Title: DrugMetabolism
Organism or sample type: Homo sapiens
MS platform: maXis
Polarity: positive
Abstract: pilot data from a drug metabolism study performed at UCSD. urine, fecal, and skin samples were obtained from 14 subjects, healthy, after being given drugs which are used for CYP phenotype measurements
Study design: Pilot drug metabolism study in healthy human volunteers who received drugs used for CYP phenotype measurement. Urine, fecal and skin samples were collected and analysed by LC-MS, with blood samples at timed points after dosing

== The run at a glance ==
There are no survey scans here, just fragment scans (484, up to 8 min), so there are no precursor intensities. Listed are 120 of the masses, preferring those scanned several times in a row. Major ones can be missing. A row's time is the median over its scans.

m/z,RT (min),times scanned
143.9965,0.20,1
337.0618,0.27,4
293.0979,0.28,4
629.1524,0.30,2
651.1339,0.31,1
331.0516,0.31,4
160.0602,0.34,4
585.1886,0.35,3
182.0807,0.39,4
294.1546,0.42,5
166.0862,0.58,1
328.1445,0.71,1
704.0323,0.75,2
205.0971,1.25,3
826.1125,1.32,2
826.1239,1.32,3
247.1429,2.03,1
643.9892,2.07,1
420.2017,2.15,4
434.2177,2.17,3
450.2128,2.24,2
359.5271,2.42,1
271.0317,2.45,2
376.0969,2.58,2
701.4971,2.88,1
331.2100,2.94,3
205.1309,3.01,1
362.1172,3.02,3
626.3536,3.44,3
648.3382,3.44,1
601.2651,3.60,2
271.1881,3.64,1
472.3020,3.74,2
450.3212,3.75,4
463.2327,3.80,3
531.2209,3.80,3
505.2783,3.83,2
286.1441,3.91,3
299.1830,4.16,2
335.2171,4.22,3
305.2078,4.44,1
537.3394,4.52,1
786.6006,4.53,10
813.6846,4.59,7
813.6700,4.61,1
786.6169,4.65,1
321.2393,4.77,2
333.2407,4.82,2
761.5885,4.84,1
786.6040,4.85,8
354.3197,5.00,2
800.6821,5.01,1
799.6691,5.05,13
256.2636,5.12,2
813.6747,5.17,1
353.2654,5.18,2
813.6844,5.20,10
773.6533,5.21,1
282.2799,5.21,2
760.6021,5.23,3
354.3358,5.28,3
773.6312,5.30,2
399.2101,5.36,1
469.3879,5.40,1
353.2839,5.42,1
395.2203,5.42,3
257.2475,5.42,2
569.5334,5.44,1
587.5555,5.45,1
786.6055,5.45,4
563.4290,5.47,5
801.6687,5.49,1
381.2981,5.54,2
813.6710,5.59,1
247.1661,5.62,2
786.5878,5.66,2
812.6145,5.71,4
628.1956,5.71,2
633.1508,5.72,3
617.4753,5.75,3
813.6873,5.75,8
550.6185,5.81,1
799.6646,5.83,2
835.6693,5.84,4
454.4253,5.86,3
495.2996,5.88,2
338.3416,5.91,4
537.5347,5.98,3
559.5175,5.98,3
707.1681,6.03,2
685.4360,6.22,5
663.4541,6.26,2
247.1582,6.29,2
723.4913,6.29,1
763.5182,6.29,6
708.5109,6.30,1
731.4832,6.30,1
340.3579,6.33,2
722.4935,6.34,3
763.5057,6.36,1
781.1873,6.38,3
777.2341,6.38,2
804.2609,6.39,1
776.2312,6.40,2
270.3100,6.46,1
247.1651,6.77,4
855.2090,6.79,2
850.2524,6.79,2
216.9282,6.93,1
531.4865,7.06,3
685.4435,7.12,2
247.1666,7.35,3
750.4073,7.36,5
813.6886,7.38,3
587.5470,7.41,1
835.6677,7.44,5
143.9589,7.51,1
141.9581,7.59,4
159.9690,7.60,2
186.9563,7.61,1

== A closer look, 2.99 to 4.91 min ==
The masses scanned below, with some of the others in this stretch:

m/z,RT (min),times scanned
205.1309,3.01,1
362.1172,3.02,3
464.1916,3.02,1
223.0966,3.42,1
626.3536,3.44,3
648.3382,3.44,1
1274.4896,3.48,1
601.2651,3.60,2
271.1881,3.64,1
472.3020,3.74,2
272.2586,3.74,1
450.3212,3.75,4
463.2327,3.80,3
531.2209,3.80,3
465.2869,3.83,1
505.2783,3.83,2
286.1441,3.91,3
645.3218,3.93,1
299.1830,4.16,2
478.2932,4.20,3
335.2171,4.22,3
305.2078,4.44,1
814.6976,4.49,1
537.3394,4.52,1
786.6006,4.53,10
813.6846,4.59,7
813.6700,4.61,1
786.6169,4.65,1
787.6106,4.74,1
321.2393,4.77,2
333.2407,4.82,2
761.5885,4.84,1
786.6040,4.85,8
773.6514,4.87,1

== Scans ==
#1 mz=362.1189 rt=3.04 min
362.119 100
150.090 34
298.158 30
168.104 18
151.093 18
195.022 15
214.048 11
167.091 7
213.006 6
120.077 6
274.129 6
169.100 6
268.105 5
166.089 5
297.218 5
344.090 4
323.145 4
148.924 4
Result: Omeprazole sulfone, COc1ccc2nc(S(=O)(=O)Cc3ncc(C)c(OC)c3C)[nH]c2c1; C17H19N3O4S, [M+H]+. No standard was run. Likely class: Benzimidazoles.
Annotated peaks:
120.077 C3H10N3O2+
150.090 C9H12NO+
169.100 C13H13+ (loss of C4H7N3O4S)
214.048 C12H8NO3+ (loss of C5H12N2OS)
268.105 C15H14N3O2+ (loss of C2H6O2S)
362.119 C17H20N3O4S+ (precursor)
Chance of each structure for C17H19N3O4S [M+H]+:
Omeprazole sulfone, COc1ccc2nc(S(=O)(=O)Cc3ncc(C)c(OC)c3C)[nH]c2c1 (91%)
other (9%)

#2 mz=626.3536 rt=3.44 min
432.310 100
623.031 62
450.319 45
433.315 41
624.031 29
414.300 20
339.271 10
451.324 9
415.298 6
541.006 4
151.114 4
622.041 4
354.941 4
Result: C32H52NO11+; most likely C32H51NO11 as [M+H]+. No structure assigned.
Annotated peaks:
414.300 C26H40NO3+
415.298 C30H39O+
432.310 C26H42NO4+ (loss of C6H10O7)
450.319 C26H44NO5+ (loss of C6H8O6)
Chance of each structure for C32H51NO11 [M+H]+:
Glycochenodeoxycholic acid 3-glucuronide, CC(CCC(=O)NCC(=O)O)C1CCC2C3C(O)CC4CC(OC5OC(C(=O)O)C(O)C(O)C5O)CCC4(C)C3CCC12C (24%)
CC(CCC(=O)NCC(=O)O)C1CCC2C3CCC4CC(OC5OC(C(=O)O)C(O)C(O)C5O)CCC4(C)C3CC(O)C12C (in silico) (5%)
other (71%)

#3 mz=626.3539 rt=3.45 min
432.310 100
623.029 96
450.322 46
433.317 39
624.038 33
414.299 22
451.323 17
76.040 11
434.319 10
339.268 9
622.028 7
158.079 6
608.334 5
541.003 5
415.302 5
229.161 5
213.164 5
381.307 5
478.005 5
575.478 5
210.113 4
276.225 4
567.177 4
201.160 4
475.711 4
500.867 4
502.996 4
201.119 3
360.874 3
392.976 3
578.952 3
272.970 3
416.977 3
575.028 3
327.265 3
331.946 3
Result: C32H52NO11+; most likely C32H51NO11 as [M+H]+. No structure assigned. Likely class: Steroids and steroid derivatives.
Annotated peaks:
76.040 C2H6NO2+
158.079 C7H12NO3+
210.113 C11H16NO3+
213.164 C16H21+
339.268 C24H35O+
414.299 C26H40NO3+
432.310 C26H42NO4+ (loss of C6H10O7)
450.322 C26H44NO5+ (loss of C6H8O6)
608.334 C32H50NO10+ (loss of H2O)
Chance of each structure for C32H51NO11 [M+H]+:
Glycochenodeoxycholic acid 3-glucuronide, CC(CCC(=O)NCC(=O)O)C1CCC2C3C(O)CC4CC(OC5OC(C(=O)O)C(O)C(O)C5O)CCC4(C)C3CCC12C (24%)
CC(CCC(=O)NCC(=O)O)C1CCC2C3CCC4CC(OC5OC(C(=O)O)C(O)C(O)C5O)CCC4(C)C3CC(O)C12C (in silico) (5%)
other (71%)

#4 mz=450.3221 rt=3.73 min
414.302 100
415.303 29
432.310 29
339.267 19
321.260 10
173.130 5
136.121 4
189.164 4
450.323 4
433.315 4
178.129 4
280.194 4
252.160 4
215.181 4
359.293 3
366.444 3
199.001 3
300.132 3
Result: [M+H]+ of C26H43NO5: Glycoursodeoxycholic acid, CC(CCC(=O)NCC(=O)O)C1CCC2C3C(O)CC4CC(O)CCC4(C)C3CCC12C, or an isomer much like it.
Annotated peaks:
189.164 C14H21+
321.260 C17H37O5+ (loss of C9H7N)
339.267 C24H35O+
414.302 C26H40NO3+ (loss of 2 H2O)
432.310 C26H42NO4+ (loss of H2O)
450.323 C26H44NO5+ (precursor)

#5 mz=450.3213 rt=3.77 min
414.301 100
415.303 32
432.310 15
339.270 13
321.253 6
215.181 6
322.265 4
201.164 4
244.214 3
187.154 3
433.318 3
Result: [M+H]+ of C26H43NO5: Glycoursodeoxycholic acid, CC(CCC(=O)NCC(=O)O)C1CCC2C3C(O)CC4CC(O)CCC4(C)C3CCC12C, or an isomer much like it.
Annotated peaks:
321.253 C24H33+
339.270 C24H35O+
414.301 C26H40NO3+ (loss of 2 H2O)
432.310 C26H42NO4+ (loss of H2O)

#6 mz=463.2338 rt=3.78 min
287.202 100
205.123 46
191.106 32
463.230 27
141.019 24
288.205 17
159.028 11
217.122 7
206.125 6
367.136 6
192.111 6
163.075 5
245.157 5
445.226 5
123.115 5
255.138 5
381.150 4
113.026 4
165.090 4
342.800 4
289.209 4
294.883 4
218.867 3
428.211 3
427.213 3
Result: Composition C25H35O8+; not identified further.
Annotated peaks:
123.115 C9H15+
141.019 C6H5O4+
159.028 C6H7O5+
163.075 C10H11O2+
191.106 C12H15O2+
205.123 C13H17O2+
217.122 C14H17O2+
255.138 C17H19O2+
287.202 C19H27O2+ (loss of C6H8O6)
367.136 C18H23O8+ (loss of C7H12)
381.150 C19H25O8+ (loss of C6H10)
463.230 C25H35O8+ (precursor)

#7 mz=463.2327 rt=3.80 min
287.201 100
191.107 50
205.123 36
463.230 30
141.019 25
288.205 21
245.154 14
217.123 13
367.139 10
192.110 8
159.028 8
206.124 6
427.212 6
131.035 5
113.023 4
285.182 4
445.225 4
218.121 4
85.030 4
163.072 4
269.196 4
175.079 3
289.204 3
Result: Composition C25H35O8+; not identified further.
Annotated peaks:
113.023 C5H5O3+
131.035 C5H7O4+
141.019 C6H5O4+
159.028 C6H7O5+
191.107 C12H15O2+
205.123 C13H17O2+
217.123 C14H17O2+
245.154 C16H21O2+
285.182 C19H25O2+ (loss of C6H10O6)
287.201 C19H27O2+ (loss of C6H8O6)
367.139 C18H23O8+ (loss of C7H12)
427.212 C25H31O6+ (loss of 2 H2O)
445.225 C25H33O7+ (loss of H2O)
463.230 C25H35O8+ (precursor)

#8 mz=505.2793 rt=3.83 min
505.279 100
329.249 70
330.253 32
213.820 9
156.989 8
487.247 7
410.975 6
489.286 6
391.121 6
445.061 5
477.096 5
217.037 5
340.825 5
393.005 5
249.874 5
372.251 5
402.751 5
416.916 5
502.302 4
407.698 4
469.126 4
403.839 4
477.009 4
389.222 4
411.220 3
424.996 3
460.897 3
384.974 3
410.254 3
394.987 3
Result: C26H42NaO8+; most likely C26H42O8 as [M+Na]+. No structure assigned. This scan alone may not settle the call.
Annotated peaks:
329.249 C22H33O2+ (loss of C4H9NaO6)
505.279 C26H42NaO8+ (precursor)

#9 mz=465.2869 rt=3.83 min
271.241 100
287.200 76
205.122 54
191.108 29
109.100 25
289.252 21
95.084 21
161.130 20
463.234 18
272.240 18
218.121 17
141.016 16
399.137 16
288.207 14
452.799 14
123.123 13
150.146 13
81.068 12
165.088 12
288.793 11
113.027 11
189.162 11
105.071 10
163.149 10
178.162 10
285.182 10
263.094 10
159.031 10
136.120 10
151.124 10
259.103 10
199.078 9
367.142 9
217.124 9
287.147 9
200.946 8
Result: Best ion formula, uncertain: C26H41O7+. This scan alone may not settle the call.
Annotated peaks:
95.084 C7H11+
105.071 C8H9+
109.100 C8H13+
141.016 C6H5O4+
161.130 C12H17+
163.149 C12H19+
189.162 C14H21+
191.108 C12H15O2+
205.122 C13H17O2+
217.124 C14H17O2+
271.241 C20H31+ (loss of C6H10O7)
285.182 C19H25O2+ (loss of C7H16O5)
287.147 C14H23O6+ (loss of C12H18O)
287.200 C19H27O2+ (loss of C7H14O5)
289.252 C20H33O+ (loss of C6H8O6)

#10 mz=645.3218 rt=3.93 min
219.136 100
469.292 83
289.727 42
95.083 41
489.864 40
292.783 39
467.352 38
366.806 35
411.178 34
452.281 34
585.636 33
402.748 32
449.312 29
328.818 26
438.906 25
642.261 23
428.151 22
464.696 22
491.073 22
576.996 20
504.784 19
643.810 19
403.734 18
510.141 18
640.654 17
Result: Best ion formula, uncertain: C33H50NaO11+. This scan alone may not settle the call.

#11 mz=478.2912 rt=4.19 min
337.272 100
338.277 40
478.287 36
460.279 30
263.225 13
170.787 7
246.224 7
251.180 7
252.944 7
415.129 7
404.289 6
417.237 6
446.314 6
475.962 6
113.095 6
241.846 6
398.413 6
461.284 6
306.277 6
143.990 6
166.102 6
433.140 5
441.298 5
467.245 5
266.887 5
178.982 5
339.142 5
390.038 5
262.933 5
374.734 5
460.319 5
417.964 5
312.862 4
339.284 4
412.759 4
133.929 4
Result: LPE 18:2, C23H44NO7P, [M+H]+; lysophosphatidylethanolamine by its class-specific fragments.
Annotated peaks:
113.095 C7H13O+
251.180 C19H23+
306.277 C20H36NO+ (loss of C3H9O6P)
337.272 C21H37O3+ (loss of C2H8NO4P)
404.289 C21H43NO4P+ (loss of C2H2O3)
417.237 C21H38O6P+ (loss of C2H7NO)
460.279 C23H43NO6P+ (loss of H2O)
478.287 C23H45NO7P+ (precursor)

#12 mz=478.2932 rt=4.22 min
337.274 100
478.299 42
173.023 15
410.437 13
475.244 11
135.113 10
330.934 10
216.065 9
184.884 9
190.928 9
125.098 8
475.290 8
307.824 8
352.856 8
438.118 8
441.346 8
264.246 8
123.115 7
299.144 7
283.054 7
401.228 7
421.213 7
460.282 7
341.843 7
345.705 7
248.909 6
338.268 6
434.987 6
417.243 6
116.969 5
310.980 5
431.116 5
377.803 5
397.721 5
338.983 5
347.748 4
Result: lysophosphatidylethanolamine; LPE 18:2; C23H44NO7P; [M+H]+.
Annotated peaks:
123.115 C9H15+
216.065 C12H10NO3+
337.274 C21H37O3+ (loss of C2H8NO4P)
338.268 C20H36NO3+ (loss of C3H9O4P)
460.282 C23H43NO6P+ (loss of H2O)

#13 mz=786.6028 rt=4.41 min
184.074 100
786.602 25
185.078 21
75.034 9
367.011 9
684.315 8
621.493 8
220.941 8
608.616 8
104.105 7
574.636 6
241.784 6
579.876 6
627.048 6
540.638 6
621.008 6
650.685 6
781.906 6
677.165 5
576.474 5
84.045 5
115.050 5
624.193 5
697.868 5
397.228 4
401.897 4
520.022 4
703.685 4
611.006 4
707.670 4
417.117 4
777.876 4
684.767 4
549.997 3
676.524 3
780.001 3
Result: Level 3: PC 36:2 | C44H84NO8P | [M+H]+.
Annotated peaks:
84.045 C4H6NO+
104.105 C5H14NO+
576.474 C32H67NO5P+
608.616 C43H78N+
786.602 C44H85NO8P+ (precursor)

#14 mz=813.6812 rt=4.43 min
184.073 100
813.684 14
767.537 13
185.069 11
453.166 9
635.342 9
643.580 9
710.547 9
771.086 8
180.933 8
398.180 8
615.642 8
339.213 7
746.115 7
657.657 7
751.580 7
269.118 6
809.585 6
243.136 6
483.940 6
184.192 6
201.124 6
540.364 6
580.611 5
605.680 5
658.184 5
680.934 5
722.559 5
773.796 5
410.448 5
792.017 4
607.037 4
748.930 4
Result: [M+H]+ of SM 42:2;O2, C47H93N2O6P (rule-based lipid annotation). Sum composition; the individual chains are not resolved.
Annotated peaks:
184.073 C5H15NO4P+
201.124 C9H17N2O3+
615.642 C43H83O+ (loss of C4H11N2O5P)
813.684 C47H94N2O6P+ (precursor)

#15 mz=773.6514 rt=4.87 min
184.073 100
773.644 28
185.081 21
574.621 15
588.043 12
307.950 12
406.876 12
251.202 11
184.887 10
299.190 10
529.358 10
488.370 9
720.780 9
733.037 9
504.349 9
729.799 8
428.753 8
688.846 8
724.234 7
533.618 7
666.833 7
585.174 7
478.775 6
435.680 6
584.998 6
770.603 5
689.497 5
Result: [M+H]+ of SM 39:1;O2, C44H89N2O6P (rule-based lipid annotation).
Annotated peaks:
251.202 C16H27O2+
574.621 C40H80N+ (loss of C4H10NO6P)
773.644 C44H90N2O6P+ (precursor)

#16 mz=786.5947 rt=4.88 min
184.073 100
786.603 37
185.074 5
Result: Composition C44H85NO8P+; not identified further.
Annotated peaks:
184.073 C5H15NO4P+
786.603 C44H85NO8P+ (precursor)

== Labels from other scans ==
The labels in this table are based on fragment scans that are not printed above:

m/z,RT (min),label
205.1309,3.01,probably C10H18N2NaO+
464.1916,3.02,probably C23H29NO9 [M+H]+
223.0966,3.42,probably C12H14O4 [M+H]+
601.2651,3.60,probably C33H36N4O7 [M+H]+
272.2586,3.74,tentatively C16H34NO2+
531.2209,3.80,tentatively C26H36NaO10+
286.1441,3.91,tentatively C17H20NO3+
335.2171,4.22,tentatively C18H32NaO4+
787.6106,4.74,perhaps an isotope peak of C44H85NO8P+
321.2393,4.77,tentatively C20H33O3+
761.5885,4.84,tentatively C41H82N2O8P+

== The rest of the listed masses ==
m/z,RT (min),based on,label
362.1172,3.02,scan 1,"Omeprazole sulfone, C17H19N3O4S [M+H]+"
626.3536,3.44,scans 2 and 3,probably C32H51NO11 [M+H]+
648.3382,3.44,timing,probably [M+Na]+ of the molecule that gives 626.3536 (C32H51NO11)
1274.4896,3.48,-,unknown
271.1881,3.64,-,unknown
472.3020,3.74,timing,probably [M+Na]+ of the molecule that gives 450.3212 (Glycoursodeoxycholic acid or an isomer)
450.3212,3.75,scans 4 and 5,"Glycoursodeoxycholic acid or an isomer, C26H43NO5 [M+H]+"
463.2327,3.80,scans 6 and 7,C25H35O8+
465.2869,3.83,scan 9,tentatively C26H41O7+
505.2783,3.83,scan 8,probably C26H42O8 [M+Na]+
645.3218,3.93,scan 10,tentatively C33H50NaO11+
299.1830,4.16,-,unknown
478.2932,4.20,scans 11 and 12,"LPE 18:2, C23H44NO7P [M+H]+"
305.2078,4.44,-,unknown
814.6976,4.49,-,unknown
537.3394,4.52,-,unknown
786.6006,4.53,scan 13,"PC 36:2, C44H84NO8P [M+H]+"
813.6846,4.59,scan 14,"SM 42:2;O2, C47H93N2O6P [M+H]+"
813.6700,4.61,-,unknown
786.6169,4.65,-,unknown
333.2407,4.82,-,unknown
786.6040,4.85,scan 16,C44H85NO8P+
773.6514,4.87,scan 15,"SM 39:1;O2, C44H89N2O6P [M+H]+"

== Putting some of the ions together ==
- At 3.44 min, 2 masses probably come from one molecule, C32H51NO11: 626.3536 [M+H]+ and 648.3382 [M+Na]+.
- At 3.75 min, 2 masses probably come from one molecule, Glycoursodeoxycholic acid or an isomer (C26H43NO5): 450.3212 [M+H]+ and 472.3020 [M+Na]+.